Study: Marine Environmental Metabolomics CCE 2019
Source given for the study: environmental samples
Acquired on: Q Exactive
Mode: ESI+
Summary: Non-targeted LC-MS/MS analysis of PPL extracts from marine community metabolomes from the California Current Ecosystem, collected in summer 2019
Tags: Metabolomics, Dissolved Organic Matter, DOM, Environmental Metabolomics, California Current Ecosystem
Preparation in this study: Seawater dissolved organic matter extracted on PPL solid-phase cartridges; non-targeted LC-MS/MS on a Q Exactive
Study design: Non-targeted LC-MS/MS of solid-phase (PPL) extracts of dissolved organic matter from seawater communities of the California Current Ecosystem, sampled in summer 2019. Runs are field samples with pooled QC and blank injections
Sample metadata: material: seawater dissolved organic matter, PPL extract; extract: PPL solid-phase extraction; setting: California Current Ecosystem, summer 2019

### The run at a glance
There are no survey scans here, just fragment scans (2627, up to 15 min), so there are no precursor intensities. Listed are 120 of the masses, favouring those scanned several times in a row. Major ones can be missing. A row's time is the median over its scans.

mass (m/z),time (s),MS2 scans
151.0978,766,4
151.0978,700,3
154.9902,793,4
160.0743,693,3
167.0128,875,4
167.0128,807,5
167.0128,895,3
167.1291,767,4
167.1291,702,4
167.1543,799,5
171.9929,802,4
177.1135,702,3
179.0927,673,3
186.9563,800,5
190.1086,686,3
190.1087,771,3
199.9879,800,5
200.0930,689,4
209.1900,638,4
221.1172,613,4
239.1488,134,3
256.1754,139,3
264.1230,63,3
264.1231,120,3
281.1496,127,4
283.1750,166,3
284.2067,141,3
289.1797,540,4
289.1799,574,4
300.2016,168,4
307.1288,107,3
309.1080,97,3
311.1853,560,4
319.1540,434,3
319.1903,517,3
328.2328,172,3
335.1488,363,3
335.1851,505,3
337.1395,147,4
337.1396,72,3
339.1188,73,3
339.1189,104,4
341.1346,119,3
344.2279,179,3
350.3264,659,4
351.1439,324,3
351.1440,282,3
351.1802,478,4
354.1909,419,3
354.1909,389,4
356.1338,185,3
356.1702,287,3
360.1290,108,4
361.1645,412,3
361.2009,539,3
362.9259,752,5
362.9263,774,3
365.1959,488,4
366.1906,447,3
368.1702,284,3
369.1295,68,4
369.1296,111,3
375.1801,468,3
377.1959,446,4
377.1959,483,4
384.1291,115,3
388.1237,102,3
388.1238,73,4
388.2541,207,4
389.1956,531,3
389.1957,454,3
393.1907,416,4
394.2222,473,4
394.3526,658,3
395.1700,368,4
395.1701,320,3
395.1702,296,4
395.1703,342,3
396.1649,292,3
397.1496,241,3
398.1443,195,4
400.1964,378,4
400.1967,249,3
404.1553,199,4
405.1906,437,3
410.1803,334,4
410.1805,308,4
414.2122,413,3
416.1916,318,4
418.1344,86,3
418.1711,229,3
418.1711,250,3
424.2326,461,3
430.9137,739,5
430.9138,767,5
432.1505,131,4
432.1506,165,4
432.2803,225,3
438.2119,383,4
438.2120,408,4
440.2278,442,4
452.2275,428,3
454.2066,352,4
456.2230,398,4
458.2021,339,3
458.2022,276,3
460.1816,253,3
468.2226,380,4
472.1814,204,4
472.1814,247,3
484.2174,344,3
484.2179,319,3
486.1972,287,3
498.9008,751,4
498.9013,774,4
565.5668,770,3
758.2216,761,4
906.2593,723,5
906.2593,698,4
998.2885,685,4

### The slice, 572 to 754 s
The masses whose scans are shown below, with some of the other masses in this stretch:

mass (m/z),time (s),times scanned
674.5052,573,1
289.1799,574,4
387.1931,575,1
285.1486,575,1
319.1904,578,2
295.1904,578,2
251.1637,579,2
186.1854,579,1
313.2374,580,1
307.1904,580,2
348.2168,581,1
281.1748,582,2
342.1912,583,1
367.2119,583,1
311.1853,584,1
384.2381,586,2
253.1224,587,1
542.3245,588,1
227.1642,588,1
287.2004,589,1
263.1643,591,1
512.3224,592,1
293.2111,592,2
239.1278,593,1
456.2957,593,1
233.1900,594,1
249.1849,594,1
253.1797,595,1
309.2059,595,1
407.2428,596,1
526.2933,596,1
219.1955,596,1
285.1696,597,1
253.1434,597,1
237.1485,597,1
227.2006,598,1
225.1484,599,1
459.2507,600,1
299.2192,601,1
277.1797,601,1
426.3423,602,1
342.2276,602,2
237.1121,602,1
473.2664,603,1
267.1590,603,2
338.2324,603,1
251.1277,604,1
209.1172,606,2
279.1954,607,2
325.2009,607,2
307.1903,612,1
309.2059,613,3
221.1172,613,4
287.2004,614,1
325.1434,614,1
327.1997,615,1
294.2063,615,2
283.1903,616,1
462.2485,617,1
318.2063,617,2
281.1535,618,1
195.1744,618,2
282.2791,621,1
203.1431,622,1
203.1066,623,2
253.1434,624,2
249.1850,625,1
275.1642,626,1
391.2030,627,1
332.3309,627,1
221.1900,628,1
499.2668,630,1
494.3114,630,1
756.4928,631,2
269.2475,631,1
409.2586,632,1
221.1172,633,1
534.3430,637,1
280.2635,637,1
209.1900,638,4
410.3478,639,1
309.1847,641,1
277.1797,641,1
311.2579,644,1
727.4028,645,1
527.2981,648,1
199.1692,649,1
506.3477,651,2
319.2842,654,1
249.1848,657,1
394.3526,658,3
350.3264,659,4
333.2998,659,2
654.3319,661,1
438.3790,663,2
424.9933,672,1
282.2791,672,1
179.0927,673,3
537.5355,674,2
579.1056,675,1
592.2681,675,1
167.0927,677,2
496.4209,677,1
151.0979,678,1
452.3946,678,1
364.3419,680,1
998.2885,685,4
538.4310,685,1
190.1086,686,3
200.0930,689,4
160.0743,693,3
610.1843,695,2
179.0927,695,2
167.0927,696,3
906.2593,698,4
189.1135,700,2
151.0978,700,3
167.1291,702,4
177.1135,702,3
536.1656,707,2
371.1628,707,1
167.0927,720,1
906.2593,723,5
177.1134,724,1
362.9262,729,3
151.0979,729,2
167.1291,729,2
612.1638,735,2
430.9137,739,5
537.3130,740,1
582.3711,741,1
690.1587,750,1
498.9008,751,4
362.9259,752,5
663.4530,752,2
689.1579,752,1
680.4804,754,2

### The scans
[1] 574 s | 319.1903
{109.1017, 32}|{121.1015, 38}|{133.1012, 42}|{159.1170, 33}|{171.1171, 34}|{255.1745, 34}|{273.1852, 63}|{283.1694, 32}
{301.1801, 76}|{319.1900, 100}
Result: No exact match. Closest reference: parthenolide, C=C1C(=O)OC2C1CCC(C)=CCCC1(C)OC21 ([M+H]+ 249.1485), shifted by +70.0419 (+C4H6O). Likely C19H26O4, observed as [M+H]+. The formula is firmer than the structure.
Peaks: 109.1017 = C8H13+; 121.1015 = C9H13+; 133.1012 = C10H13+; 159.1170 = C12H15+; 171.1171 = C13H15+; 255.1745 = C18H23O+ (loss of CH2O2 + H2O); 273.1852 = C18H25O2+ (loss of CH2O2); 283.1694 = C19H23O2+ (loss of 2 H2O); 301.1801 = C19H25O3+ (loss of H2O); 319.1900 = C19H27O4+ precursor

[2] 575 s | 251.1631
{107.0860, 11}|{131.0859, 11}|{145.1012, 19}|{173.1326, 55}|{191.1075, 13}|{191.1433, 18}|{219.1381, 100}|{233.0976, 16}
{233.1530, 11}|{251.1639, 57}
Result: Likely formula C15H22O3 ([M+H]+, ion C15H23O3+). Estimated probability 0.94.
Peaks: 107.0860 = C8H11+; 131.0859 = C10H11+; 145.1012 = C11H13+; 173.1326 = C13H17+ (loss of C2H6O3); 191.1075 = C12H15O2+ (loss of C3H8O); 191.1433 = C13H19O+ (loss of C2H4O2); 219.1381 = C14H19O2+ (loss of CH4O); 251.1639 = C15H23O3+ precursor

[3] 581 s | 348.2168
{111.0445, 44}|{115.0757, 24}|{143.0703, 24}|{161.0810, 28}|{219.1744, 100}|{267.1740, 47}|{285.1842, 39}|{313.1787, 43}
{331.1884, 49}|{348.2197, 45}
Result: The ion is C20H30NO4+. Estimated probability 0.99.
Peaks: 111.0445 = C6H7O2+; 115.0757 = C6H11O2+; 143.0703 = C7H11O3+; 161.0810 = C7H13O4+; 219.1744 = C15H23O+; 348.2197 = C20H30NO4+ precursor

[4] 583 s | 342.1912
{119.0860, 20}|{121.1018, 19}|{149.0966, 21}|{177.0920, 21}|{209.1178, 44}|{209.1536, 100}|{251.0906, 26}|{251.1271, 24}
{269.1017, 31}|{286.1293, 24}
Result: The ion is C17H28NO6+. Estimated probability 0.96.
Peaks: 119.0860 = C9H11+; 121.1018 = C9H13+; 149.0966 = C10H13O+; 177.0920 = C11H13O2+; 209.1178 = C12H17O3+; 209.1536 = C13H21O2+; 286.1293 = C13H20NO6+ (loss of C4H8)

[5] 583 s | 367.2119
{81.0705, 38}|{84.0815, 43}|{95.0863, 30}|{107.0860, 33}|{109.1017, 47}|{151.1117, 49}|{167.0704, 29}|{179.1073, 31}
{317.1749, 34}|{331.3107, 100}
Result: By mass alone: 109.1017 C8H13+, 107.0860 C8H11+, 95.0863 C7H11+, 84.0815 C5H10N+, 81.0705 C6H9+. Often a marker: 84.0815 (lysine or pipecolate immonium); isomers are possible. No confident formula. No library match.

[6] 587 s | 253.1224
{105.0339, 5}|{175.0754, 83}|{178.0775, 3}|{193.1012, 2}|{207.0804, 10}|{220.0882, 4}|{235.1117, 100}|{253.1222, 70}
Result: Likely formula C17H16O2 ([M+H]+, ion C17H17O2+). Estimated probability 0.99.
Peaks: 105.0339 = C7H5O+; 175.0754 = C11H11O2+ (loss of C6H6); 207.0804 = C15H11O+ (loss of C2H6O); 235.1117 = C17H15O+ (loss of H2O); 253.1222 = C17H17O2+ precursor

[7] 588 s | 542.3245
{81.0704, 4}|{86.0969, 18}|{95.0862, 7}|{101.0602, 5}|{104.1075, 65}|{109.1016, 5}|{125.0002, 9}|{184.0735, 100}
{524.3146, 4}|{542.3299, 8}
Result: [M+H]+ of LPC 20:5, C28H48NO7P (rule-based lipid annotation).
Peaks: 81.0704 = C6H9+; 86.0969 = C5H12N+; 95.0862 = C7H11+; 101.0602 = C5H9O2+; 104.1075 = C5H14NO+; 109.1016 = C8H13+; 125.0002 = C2H6O4P+; 184.0735 = C5H15NO4P+; 524.3146 = C28H47NO6P+ (loss of H2O); 542.3299 = C28H49NO7P+ precursor

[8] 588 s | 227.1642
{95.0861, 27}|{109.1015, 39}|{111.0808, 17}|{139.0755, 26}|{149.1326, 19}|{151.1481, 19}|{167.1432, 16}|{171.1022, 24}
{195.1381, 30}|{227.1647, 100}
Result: The ion is C13H23O3+. Estimated probability 1.00.
Peaks: 95.0861 = C7H11+; 109.1015 = C8H13+; 111.0808 = C7H11O+; 139.0755 = C8H11O2+ (loss of C5H12O); 149.1326 = C11H17+ (loss of C2H6O3); 151.1481 = C11H19+ (loss of C2H4O3); 167.1432 = C11H19O+ (loss of C2H4O2); 171.1022 = C9H15O3+ (loss of C4H8); 195.1381 = C12H19O2+ (loss of CH4O); 227.1647 = C13H23O3+ precursor

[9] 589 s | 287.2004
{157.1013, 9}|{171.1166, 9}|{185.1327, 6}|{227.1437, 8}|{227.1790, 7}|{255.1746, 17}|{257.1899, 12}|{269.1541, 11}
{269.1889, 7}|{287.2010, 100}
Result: The ion is C19H27O2+. Estimated probability 1.00.
Peaks: 157.1013 = C12H13+; 171.1166 = C13H15+; 185.1327 = C14H17+; 227.1437 = C16H19O+ (loss of C3H8O); 255.1746 = C18H23O+ (loss of CH4O); 287.2010 = C19H27O2+ precursor

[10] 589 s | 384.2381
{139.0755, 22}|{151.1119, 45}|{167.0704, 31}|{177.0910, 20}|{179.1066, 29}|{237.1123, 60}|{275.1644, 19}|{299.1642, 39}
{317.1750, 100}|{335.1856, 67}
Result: Likely formula C20H30O6 ([M+NH4]+, ion C20H34NO6+). Estimated probability 1.00.
Peaks: 139.0755 = C8H11O2+; 151.1119 = C10H15O+; 167.0704 = C9H11O3+; 177.0910 = C11H13O2+; 179.1066 = C11H15O2+; 237.1123 = C13H17O4+; 275.1644 = C17H23O3+; 317.1750 = C19H25O4+; 335.1856 = C19H27O5+

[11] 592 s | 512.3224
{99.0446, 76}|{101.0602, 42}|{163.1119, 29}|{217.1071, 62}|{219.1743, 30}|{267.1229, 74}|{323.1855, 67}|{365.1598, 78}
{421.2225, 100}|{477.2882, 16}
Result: Tentative composition C27H46NO8+. Estimated probability 0.73.
Peaks: 99.0446 = C5H7O2+; 101.0602 = C5H9O2+; 163.1119 = C11H15O+; 217.1071 = C10H17O5+; 219.1743 = C15H23O+; 267.1229 = C14H19O5+; 323.1855 = C18H27O5+

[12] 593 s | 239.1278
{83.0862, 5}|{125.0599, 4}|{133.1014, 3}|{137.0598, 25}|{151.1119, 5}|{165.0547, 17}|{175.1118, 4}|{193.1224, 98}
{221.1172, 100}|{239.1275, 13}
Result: Likely formula C13H18O4 ([M+H]+, ion C13H19O4+). Estimated probability 0.98.
Peaks: 83.0862 = C6H11+; 125.0599 = C7H9O2+; 137.0598 = C8H9O2+; 151.1119 = C10H15O+ (loss of C3H4O3); 165.0547 = C9H9O3+ (loss of C4H10O); 175.1118 = C12H15O+ (loss of CH2O2 + H2O); 193.1224 = C12H17O2+ (loss of CH2O2); 221.1172 = C13H17O3+ (loss of H2O); 239.1275 = C13H19O4+ precursor

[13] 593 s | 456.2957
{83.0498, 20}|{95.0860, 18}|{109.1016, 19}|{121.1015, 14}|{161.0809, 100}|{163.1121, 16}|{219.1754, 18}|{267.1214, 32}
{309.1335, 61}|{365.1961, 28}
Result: Tentative composition C24H42NO7+. Estimated probability 0.54.
Peaks: 83.0498 = C5H7O+; 95.0860 = C7H11+; 109.1016 = C8H13+; 121.1015 = C9H13+; 161.0809 = C7H13O4+; 163.1121 = C11H15O+; 219.1754 = C15H23O+

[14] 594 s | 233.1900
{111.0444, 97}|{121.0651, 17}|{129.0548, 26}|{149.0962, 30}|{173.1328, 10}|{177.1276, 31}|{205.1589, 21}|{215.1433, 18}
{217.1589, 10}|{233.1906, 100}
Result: The ion is C16H25O+.

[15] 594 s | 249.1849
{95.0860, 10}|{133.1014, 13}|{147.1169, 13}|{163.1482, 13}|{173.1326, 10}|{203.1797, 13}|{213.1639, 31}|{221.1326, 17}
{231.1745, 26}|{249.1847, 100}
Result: The ion is C16H25O2+. Estimated probability 1.00.
Peaks: 95.0860 = C7H11+; 133.1014 = C10H13+; 147.1169 = C11H15+; 163.1482 = C12H19+ (loss of C4H6O2); 173.1326 = C13H17+ (loss of C3H8O2); 203.1797 = C15H23+ (loss of CH2O2); 213.1639 = C16H21+ (loss of 2 H2O); 231.1745 = C16H23O+ (loss of H2O); 249.1847 = C16H25O2+ precursor

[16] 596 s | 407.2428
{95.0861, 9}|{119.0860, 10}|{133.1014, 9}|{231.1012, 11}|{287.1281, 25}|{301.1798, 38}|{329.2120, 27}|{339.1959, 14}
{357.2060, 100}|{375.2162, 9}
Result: Likely formula C23H34O6 ([M+H]+, ion C23H35O6+).

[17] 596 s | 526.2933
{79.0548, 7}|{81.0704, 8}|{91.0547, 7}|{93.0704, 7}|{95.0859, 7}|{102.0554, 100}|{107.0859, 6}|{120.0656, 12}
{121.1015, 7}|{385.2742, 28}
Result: Likely the lipid LPE 22:6 (C27H44NO7P, [M+H]+). Estimated probability 0.79.
Peaks: 79.0548 = C6H7+; 81.0704 = C6H9+; 91.0547 = C7H7+; 93.0704 = C7H9+; 95.0859 = C7H11+; 102.0554 = C4H8NO2+; 107.0859 = C8H11+; 120.0656 = C4H10NO3+; 121.1015 = C9H13+; 385.2742 = C25H37O3+

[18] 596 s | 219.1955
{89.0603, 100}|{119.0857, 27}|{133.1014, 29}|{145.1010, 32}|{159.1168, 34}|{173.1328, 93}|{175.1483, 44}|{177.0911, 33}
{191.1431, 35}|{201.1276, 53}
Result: Likely formula C12H26O3 ([M+H]+, ion C12H27O3+).

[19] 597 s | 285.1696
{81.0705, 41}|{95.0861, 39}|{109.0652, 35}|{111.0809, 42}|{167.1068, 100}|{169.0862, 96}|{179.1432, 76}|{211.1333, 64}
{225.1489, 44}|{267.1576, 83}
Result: Likely formula C15H24O5 ([M+H]+, ion C15H25O5+). Estimated probability 0.89.
Peaks: 81.0705 = C6H9+; 95.0861 = C7H11+; 109.0652 = C7H9O+; 111.0809 = C7H11O+; 167.1068 = C10H15O2+; 169.0862 = C9H13O3+; 179.1432 = C12H19O+; 211.1333 = C12H19O3+ (loss of C3H6O2); 225.1489 = C13H21O3+ (loss of C2H4O2)

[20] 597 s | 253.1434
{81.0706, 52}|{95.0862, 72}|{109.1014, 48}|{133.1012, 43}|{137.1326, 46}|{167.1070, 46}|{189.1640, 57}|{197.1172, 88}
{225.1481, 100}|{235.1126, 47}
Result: The ion is C14H21O4+. Estimated probability 1.00.
Peaks: 81.0706 = C6H9+; 95.0862 = C7H11+; 109.1014 = C8H13+; 133.1012 = C10H13+; 137.1326 = C10H17+; 167.1070 = C10H15O2+ (loss of C4H6O2); 197.1172 = C11H17O3+ (loss of C3H4O)

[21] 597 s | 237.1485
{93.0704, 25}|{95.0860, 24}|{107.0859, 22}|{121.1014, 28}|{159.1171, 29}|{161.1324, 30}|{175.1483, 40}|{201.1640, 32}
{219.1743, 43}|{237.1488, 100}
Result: The ion is C14H21O3+. Estimated probability 1.00.
Peaks: 93.0704 = C7H9+; 95.0860 = C7H11+; 107.0859 = C8H11+; 121.1014 = C9H13+; 159.1171 = C12H15+ (loss of C2H6O3); 161.1324 = C12H17+ (loss of C2H4O3); 175.1483 = C13H19+ (loss of CH2O3); 237.1488 = C14H21O3+ precursor

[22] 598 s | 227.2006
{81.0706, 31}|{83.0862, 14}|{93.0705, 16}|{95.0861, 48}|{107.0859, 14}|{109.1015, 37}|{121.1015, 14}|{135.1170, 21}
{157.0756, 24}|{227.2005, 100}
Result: Likely formula C14H26O2 ([M+H]+, ion C14H27O2+). Estimated probability 0.88.
Ranked candidates for C14H26O2 [M+H]+: 14-hydroxytetradec-9-en-2-one, CC(=O)CCCCCCC=CCCCCO (0.12); not listed (0.88)
Peaks: 81.0706 = C6H9+; 83.0862 = C6H11+; 93.0705 = C7H9+; 95.0861 = C7H11+; 107.0859 = C8H11+; 109.1015 = C8H13+; 121.1015 = C9H13+; 227.2005 = C14H27O2+ precursor

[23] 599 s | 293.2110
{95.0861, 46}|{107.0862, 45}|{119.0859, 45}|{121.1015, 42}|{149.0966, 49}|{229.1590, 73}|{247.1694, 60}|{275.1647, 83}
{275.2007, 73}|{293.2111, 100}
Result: The ion is C18H29O3+. Estimated probability 1.00.
Peaks: 95.0861 = C7H11+; 107.0862 = C8H11+; 119.0859 = C9H11+; 121.1015 = C9H13+; 149.0966 = C10H13O+; 229.1590 = C16H21O+; 247.1694 = C16H23O2+ (loss of C2H6O); 275.2007 = C18H27O2+ (loss of H2O); 293.2111 = C18H29O3+ precursor

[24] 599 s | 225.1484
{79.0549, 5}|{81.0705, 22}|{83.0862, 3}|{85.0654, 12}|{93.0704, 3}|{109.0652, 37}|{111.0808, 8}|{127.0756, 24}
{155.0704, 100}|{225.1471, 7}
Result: The ion is C13H21O3+. Estimated probability 0.99.
Peaks: 79.0549 = C6H7+; 81.0705 = C6H9+; 85.0654 = C5H9O+; 109.0652 = C7H9O+; 111.0808 = C7H11O+; 127.0756 = C7H11O2+ (loss of C6H10O); 155.0704 = C8H11O3+ (loss of C5H10); 225.1471 = C13H21O3+ precursor

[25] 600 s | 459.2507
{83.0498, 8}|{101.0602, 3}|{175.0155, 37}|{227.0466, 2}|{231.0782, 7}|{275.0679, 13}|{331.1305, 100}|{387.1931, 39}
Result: Tentative composition C20H40N2NaO6S+. This ion alone may not settle the call. Estimated probability 0.58.
Peaks: 83.0498 = C5H7O+; 275.0679 = C8H16N2NaO5S+; 331.1305 = C12H24N2NaO5S+; 387.1931 = C16H32N2NaO5S+ (loss of C4H8O)

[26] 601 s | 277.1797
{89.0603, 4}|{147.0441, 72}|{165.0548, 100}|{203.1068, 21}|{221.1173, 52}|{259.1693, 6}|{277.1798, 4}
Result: The ion is C17H25O3+. Estimated probability 1.00.
Peaks: 147.0441 = C9H7O2+; 165.0548 = C9H9O3+; 203.1068 = C13H15O2+ (loss of C4H10O); 221.1173 = C13H17O3+ (loss of C4H8); 259.1693 = C17H23O2+ (loss of H2O); 277.1798 = C17H25O3+ precursor

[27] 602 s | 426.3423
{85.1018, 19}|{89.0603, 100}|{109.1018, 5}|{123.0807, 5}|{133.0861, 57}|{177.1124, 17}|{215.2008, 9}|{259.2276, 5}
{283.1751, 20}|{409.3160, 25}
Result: Likely formula C21H44O7 ([M+NH4]+, ion C21H48NO7+). Estimated probability 0.98.
Ranked candidates for C21H44O7 [M+NH4]+: CCCCCCCCCOCCOCCOCCOCCOCCOCCO (0.49); not listed (0.51)
Peaks: 85.1018 = C6H13+; 89.0603 = C4H9O2+; 109.1018 = C8H13+; 123.0807 = C8H11O+; 133.0861 = C6H13O3+; 177.1124 = C8H17O4+; 215.2008 = C13H27O2+

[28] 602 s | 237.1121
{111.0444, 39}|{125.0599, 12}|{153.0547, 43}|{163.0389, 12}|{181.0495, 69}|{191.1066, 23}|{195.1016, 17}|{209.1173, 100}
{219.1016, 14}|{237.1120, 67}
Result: The ion is C13H17O4+. Estimated probability 0.99.
Peaks: 111.0444 = C6H7O2+; 125.0599 = C7H9O2+; 153.0547 = C8H9O3+ (loss of C5H8O); 163.0389 = C9H7O3+ (loss of C4H10O); 181.0495 = C9H9O4+ (loss of C4H8); 191.1066 = C12H15O2+ (loss of CH2O2); 195.1016 = C11H15O3+ (loss of C2H2O); 209.1173 = C12H17O3+ (loss of CO); 219.1016 = C13H15O3+ (loss of H2O); 237.1120 = C13H17O4+ precursor

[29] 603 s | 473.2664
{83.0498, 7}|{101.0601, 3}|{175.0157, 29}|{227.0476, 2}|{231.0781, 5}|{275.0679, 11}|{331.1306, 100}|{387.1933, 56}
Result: By mass alone: 83.0498 C5H7O+. Formula candidates: C29H38NaO4+ 0.16. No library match.

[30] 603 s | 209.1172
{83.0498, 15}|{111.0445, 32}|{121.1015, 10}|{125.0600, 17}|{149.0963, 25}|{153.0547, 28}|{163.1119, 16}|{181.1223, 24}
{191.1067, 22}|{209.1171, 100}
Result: The ion is C12H17O3+. Estimated probability 1.00.
Peaks: 83.0498 = C5H7O+; 111.0445 = C6H7O2+ (loss of C6H10O); 121.1015 = C9H13+ (loss of C3H4O3); 125.0600 = C7H9O2+ (loss of C5H8O); 149.0963 = C10H13O+ (loss of C2H4O2); 153.0547 = C8H9O3+ (loss of C4H8); 163.1119 = C11H15O+ (loss of CH2O2); 181.1223 = C11H17O2+ (loss of CO); 191.1067 = C12H15O2+ (loss of H2O); 209.1171 = C12H17O3+ precursor

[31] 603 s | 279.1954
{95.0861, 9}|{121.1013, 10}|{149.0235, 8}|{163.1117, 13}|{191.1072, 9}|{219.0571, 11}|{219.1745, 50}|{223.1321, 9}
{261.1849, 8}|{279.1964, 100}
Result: The ion is C17H27O3+. Estimated probability 1.00.
Peaks: 95.0861 = C7H11+; 121.1013 = C9H13+; 163.1117 = C11H15O+; 191.1072 = C12H15O2+ (loss of C5H12O); 219.1745 = C15H23O+ (loss of C2H4O2); 261.1849 = C17H25O2+ (loss of H2O); 279.1964 = C17H27O3+ precursor

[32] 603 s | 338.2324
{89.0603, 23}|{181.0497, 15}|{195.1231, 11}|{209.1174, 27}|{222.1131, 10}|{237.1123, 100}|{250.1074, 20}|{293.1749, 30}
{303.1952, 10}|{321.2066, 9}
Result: The ion is C19H32NO4+. Estimated probability 0.99.
Peaks: 181.0497 = C9H9O4+; 209.1174 = C12H17O3+; 222.1131 = C12H16NO3+; 237.1123 = C13H17O4+; 293.1749 = C17H25O4+ (loss of C2H7N); 321.2066 = C19H29O4+ (loss of NH3)

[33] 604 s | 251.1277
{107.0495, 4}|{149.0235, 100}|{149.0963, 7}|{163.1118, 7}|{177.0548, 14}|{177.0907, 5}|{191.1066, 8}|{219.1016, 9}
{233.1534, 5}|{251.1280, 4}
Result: Likely formula C14H18O4 ([M+H]+, ion C14H19O4+). Estimated probability 0.93.
Peaks: 149.0235 = C8H5O3+; 149.0963 = C10H13O+; 163.1118 = C11H15O+ (loss of C3H4O3); 177.0548 = C10H9O3+ (loss of C4H10O); 177.0907 = C11H13O2+ (loss of C3H6O2); 191.1066 = C12H15O2+ (loss of C2H4O2); 219.1016 = C13H15O3+ (loss of CH4O); 251.1280 = C14H19O4+ precursor

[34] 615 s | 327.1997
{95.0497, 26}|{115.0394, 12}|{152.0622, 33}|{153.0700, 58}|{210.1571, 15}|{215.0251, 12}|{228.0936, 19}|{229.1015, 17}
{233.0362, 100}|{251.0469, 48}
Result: Tentative composition C17H28NO5+. The selected precursor is its M+1 isotope peak.

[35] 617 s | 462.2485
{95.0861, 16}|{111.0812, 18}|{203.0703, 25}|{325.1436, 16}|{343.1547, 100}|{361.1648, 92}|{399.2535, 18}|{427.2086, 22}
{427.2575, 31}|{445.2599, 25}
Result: Tentative composition C25H36NO7+. Estimated probability 0.61.
Peaks: 95.0861 = C7H11+; 111.0812 = C7H11O+; 203.0703 = C12H11O3+; 343.1547 = C20H23O5+; 361.1648 = C20H25O6+

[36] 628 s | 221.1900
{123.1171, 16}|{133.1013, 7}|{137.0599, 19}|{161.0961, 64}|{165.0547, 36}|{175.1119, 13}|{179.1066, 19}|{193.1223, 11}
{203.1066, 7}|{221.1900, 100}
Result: Likely formula C15H24O ([M+H]+, ion C15H25O+).

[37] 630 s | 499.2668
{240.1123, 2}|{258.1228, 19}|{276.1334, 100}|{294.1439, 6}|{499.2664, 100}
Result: Tentative composition C27H40NaO7+. A better scan would help confirm this. Estimated probability 0.75.
Peaks: 258.1228 = C14H19NaO3+•; 276.1334 = C14H21NaO4+•; 499.2664 = C27H40NaO7+ precursor

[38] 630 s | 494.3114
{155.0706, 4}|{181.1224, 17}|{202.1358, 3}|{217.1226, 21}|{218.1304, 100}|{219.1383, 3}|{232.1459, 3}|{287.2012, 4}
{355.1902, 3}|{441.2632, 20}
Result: Likely formula C27H40O7 ([M+NH4]+, ion C27H44NO7+). Estimated probability 0.75.
Peaks: 155.0706 = C8H11O3+; 181.1224 = C11H17O2+; 217.1226 = C14H17O2+; 218.1304 = C14H18O2+•

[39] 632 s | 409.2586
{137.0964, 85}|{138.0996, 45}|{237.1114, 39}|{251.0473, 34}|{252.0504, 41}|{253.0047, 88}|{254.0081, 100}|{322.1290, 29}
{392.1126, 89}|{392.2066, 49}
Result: Tentative composition C23H37O6+. A better scan would help confirm this. Much of the strong signal is not assigned to this ion.

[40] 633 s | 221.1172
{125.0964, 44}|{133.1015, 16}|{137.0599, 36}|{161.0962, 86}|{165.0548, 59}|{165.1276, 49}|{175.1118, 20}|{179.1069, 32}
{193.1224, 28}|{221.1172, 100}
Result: The ion is C13H17O3+. A better scan would help confirm this. Estimated probability 0.97.
Peaks: 125.0964 = C8H13O+ (loss of C5H4O2); 133.1015 = C10H13+ (loss of C3H4O3); 137.0599 = C8H9O2+ (loss of C5H8O); 161.0962 = C11H13O+ (loss of C2H4O2); 165.0548 = C9H9O3+ (loss of C4H8); 165.1276 = C11H17O+ (loss of C2O2); 175.1118 = C12H15O+ (loss of CH2O2); 179.1069 = C11H15O2+ (loss of C2H2O); 193.1224 = C12H17O2+ (loss of CO); 221.1172 = C13H17O3+ precursor

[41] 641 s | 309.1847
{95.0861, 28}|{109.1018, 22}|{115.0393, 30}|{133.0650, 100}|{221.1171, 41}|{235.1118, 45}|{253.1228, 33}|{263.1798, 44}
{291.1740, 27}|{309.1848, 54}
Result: Likely formula C21H24O2 ([M+H]+, ion C21H25O2+). Estimated probability 0.78.
Peaks: 95.0861 = C7H11+; 109.1018 = C8H13+; 133.0650 = C9H9O+; 235.1118 = C17H15O+ (loss of C4H10O); 253.1228 = C17H17O2+ (loss of C4H8); 263.1798 = C20H23+ (loss of CH2O2); 309.1848 = C21H25O2+ precursor

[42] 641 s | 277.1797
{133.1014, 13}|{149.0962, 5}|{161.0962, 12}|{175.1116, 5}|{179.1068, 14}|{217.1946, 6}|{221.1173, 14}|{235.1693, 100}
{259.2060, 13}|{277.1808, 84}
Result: Likely formula C17H24O3 ([M+H]+, ion C17H25O3+). Estimated probability 0.80.
Peaks: 133.1014 = C10H13+; 149.0962 = C10H13O+; 161.0962 = C11H13O+; 175.1116 = C12H15O+; 179.1068 = C11H15O2+ (loss of C6H10O); 221.1173 = C13H17O3+ (loss of C4H8); 235.1693 = C15H23O2+ (loss of C2H2O); 277.1808 = C17H25O3+ precursor

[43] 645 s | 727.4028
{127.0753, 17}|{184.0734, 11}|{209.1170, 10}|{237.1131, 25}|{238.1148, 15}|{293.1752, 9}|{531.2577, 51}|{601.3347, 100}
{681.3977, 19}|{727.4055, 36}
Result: Likely formula C39H60O11 ([M+Na]+, ion C39H60NaO11+). A better scan would help confirm this. Estimated probability 0.76.
Peaks: 127.0753 = C7H11O2+; 209.1170 = C12H17O3+; 237.1131 = C13H17O4+; 293.1752 = C17H25O4+; 531.2577 = C27H40NaO9+; 681.3977 = C38H58NaO9+ (loss of CH2O2); 727.4055 = C39H60NaO11+ precursor

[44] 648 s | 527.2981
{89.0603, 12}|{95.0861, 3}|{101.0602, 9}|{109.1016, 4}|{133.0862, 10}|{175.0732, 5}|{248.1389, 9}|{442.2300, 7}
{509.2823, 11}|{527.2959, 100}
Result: By mass alone: 133.0862 C6H13O3+, 109.1016 C8H13+, 101.0602 C5H9O2+, 95.0861 C7H11+, 89.0603 C4H9O2+. Often a marker: 133.0862 (polyethylene glycol unit), 89.0603 (polyethylene glycol unit); isomers are possible. No confident formula. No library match.

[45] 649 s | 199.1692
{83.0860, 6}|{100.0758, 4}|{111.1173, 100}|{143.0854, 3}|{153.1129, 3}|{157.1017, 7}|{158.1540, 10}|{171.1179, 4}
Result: Likely formula C12H22O2 ([M+H]+, ion C12H23O2+). A better scan would help confirm this. Estimated probability 0.89.
Peaks: 83.0860 = C6H11+; 111.1173 = C8H15+ (loss of C4H8O2)

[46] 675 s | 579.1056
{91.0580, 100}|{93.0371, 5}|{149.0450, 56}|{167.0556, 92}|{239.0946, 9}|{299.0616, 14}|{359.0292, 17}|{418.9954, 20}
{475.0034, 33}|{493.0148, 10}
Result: Reads as siloxane background ion. Estimated probability 0.95.

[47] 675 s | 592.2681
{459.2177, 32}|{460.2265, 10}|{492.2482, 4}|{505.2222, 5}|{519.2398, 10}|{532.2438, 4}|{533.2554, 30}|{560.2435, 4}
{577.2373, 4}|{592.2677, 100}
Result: Precursor loses CH4O to 560.2435, C5H8O4 to 460.2265. No confident formula. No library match.

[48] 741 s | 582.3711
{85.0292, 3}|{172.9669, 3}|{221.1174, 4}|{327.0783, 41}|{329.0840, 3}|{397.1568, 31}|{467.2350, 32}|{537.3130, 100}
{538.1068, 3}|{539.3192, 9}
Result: Formula candidates: C35H53NO4P+ 0.25. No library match.

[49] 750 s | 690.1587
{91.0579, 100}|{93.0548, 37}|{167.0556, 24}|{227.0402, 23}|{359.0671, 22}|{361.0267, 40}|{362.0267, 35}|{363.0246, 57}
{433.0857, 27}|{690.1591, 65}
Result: Reads as siloxane background ion. A better scan would help confirm this. Estimated probability 0.92.

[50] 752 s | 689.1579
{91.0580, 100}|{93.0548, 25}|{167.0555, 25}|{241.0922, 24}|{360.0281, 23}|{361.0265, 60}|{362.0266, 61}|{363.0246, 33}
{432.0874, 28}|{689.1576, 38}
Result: By mass alone: 93.0548 C3H9O3+. No confident formula. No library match.

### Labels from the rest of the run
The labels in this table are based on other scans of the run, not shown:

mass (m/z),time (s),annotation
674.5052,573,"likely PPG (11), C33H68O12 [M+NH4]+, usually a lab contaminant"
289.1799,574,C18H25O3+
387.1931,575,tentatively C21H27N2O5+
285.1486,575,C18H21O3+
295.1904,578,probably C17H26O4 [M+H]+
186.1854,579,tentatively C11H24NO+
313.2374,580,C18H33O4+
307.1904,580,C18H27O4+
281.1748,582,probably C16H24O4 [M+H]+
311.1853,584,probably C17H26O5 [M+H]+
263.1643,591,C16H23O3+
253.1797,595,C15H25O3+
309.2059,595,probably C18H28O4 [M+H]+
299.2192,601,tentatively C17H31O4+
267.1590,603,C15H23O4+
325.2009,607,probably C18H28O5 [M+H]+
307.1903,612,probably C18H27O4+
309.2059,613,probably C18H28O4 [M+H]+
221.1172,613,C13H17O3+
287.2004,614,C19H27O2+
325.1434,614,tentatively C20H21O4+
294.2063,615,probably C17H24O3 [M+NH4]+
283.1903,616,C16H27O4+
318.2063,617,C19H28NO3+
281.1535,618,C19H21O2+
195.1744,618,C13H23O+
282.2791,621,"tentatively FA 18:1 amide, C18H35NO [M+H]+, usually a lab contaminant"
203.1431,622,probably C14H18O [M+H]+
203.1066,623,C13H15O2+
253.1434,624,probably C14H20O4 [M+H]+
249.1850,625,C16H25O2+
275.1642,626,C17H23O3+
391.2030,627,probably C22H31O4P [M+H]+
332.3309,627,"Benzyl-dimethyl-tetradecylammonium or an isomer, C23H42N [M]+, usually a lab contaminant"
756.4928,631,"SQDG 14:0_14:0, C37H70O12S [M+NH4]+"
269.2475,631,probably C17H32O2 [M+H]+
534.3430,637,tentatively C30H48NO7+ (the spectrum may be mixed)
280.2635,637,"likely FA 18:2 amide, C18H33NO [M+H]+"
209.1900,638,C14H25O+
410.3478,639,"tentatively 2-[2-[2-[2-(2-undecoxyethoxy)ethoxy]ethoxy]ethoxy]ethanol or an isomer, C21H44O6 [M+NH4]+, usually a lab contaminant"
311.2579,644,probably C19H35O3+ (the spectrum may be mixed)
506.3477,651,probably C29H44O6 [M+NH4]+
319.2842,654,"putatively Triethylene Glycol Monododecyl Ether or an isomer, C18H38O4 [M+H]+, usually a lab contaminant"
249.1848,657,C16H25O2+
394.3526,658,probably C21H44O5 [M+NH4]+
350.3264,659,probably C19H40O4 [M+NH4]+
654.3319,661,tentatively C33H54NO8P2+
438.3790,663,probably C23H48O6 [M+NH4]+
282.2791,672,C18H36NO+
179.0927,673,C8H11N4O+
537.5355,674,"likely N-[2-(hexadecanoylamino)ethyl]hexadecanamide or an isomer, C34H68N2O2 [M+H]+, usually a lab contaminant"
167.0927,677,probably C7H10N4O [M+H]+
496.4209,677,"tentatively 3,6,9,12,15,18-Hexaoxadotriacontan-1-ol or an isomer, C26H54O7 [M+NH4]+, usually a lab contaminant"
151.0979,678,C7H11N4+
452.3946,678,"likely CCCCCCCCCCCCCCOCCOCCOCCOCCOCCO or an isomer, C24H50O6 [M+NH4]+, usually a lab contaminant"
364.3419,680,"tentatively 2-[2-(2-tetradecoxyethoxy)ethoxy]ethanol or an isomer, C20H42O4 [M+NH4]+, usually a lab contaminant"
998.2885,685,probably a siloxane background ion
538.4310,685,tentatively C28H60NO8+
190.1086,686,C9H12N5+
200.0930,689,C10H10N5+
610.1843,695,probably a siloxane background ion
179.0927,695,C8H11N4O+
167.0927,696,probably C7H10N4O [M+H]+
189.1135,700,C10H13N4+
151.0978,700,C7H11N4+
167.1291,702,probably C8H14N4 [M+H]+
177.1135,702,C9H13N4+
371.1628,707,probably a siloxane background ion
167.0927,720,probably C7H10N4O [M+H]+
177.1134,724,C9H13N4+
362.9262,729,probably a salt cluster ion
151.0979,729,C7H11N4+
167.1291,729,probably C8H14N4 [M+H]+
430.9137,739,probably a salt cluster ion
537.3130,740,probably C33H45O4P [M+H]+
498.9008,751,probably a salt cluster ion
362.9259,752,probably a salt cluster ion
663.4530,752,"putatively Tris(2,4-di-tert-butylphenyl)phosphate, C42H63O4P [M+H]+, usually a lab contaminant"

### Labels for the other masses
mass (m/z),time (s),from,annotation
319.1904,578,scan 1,probably C19H26O4 [M+H]+
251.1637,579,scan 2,probably C15H22O3 [M+H]+
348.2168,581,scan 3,C20H30NO4+
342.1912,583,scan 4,C17H28NO6+
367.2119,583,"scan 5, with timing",probably [M+H]+ of the molecule that gives 384.2381 (C20H30O6)
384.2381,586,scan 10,probably C20H30O6 [M+NH4]+
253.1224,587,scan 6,probably C17H16O2 [M+H]+
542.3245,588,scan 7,"LPC 20:5, C28H48NO7P [M+H]+"
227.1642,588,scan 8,C13H23O3+
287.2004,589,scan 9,C19H27O2+
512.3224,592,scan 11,tentatively C27H46NO8+
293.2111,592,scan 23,C18H29O3+
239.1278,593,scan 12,probably C13H18O4 [M+H]+
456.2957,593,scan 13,tentatively C24H42NO7+
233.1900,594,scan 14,probably C16H25O+
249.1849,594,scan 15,C16H25O2+
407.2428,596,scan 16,probably C23H34O6 [M+H]+
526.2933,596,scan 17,"likely LPE 22:6, C27H44NO7P [M+H]+"
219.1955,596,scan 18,probably C12H26O3 [M+H]+
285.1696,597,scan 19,probably C15H24O5 [M+H]+
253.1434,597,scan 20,C14H21O4+
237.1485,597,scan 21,C14H21O3+
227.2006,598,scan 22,probably C14H26O2 [M+H]+
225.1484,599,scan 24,C13H21O3+
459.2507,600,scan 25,tentatively C20H40N2NaO6S+
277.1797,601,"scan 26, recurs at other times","C17H25O3+ (perhaps background, or a peak's tail)"
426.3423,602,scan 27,probably C21H44O7 [M+NH4]+
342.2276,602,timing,probably [M+NH4]+ of the molecule that gives 325.2009 (C18H28O5)
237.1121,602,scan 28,C13H17O4+
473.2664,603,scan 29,unknown
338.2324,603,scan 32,C19H32NO4+
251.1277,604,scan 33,probably C14H18O4 [M+H]+
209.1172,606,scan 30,C12H17O3+
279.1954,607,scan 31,C17H27O3+
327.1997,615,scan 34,perhaps an isotope peak of C17H28NO5+
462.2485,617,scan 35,tentatively C25H36NO7+
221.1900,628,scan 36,probably C15H24O [M+H]+
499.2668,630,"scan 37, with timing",probably [M+Na]+ of the molecule that gives 494.3114 (C27H40O7)
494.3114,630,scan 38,probably C27H40O7 [M+NH4]+
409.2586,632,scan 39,tentatively C23H37O6+ (the spectrum may be mixed)
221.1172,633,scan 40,probably C13H17O3+
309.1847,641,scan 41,probably C21H24O2 [M+H]+
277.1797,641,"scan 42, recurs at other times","probably C17H24O3 [M+H]+ (perhaps background, or a peak's tail)"
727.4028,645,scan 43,probably C39H60O11 [M+Na]+
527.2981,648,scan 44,unknown
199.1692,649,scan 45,probably C12H22O2 [M+H]+
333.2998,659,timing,probably [M+H]+ of the molecule that gives 350.3264 (C19H40O4)
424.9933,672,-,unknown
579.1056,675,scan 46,probably a siloxane background ion
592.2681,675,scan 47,unknown
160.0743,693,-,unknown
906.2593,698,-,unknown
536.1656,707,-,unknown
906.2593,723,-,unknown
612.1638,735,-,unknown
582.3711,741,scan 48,unknown
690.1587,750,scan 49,probably a siloxane background ion
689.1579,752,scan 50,unknown
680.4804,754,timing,"probably [M+NH4]+ of the molecule that gives 663.4530 (putatively Tris(2,4-di-tert-butylphenyl)phosphate), usually a lab contaminant"

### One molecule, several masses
- At 586 s, 2 masses probably come from one molecule, C20H30O6: 384.2381 [M+NH4]+ and 367.2119 [M+H]+.
- At 607 s, 2 masses probably come from one molecule, C18H28O5: 325.2009 [M+H]+ and 342.2276 [M+NH4]+.
- At 630 s, 2 masses probably come from one molecule, C27H40O7: 494.3114 [M+NH4]+ and 499.2668 [M+Na]+.
- At 659 s, 2 masses probably come from one molecule, C19H40O4: 350.3264 [M+NH4]+ and 333.2998 [M+H]+.
- At 752 s, 2 masses probably come from one molecule, putatively Tris(2,4-di-tert-butylphenyl)phosphate (C42H63O4P), usually a lab contaminant: 663.4530 [M+H]+ and 680.4804 [M+NH4]+.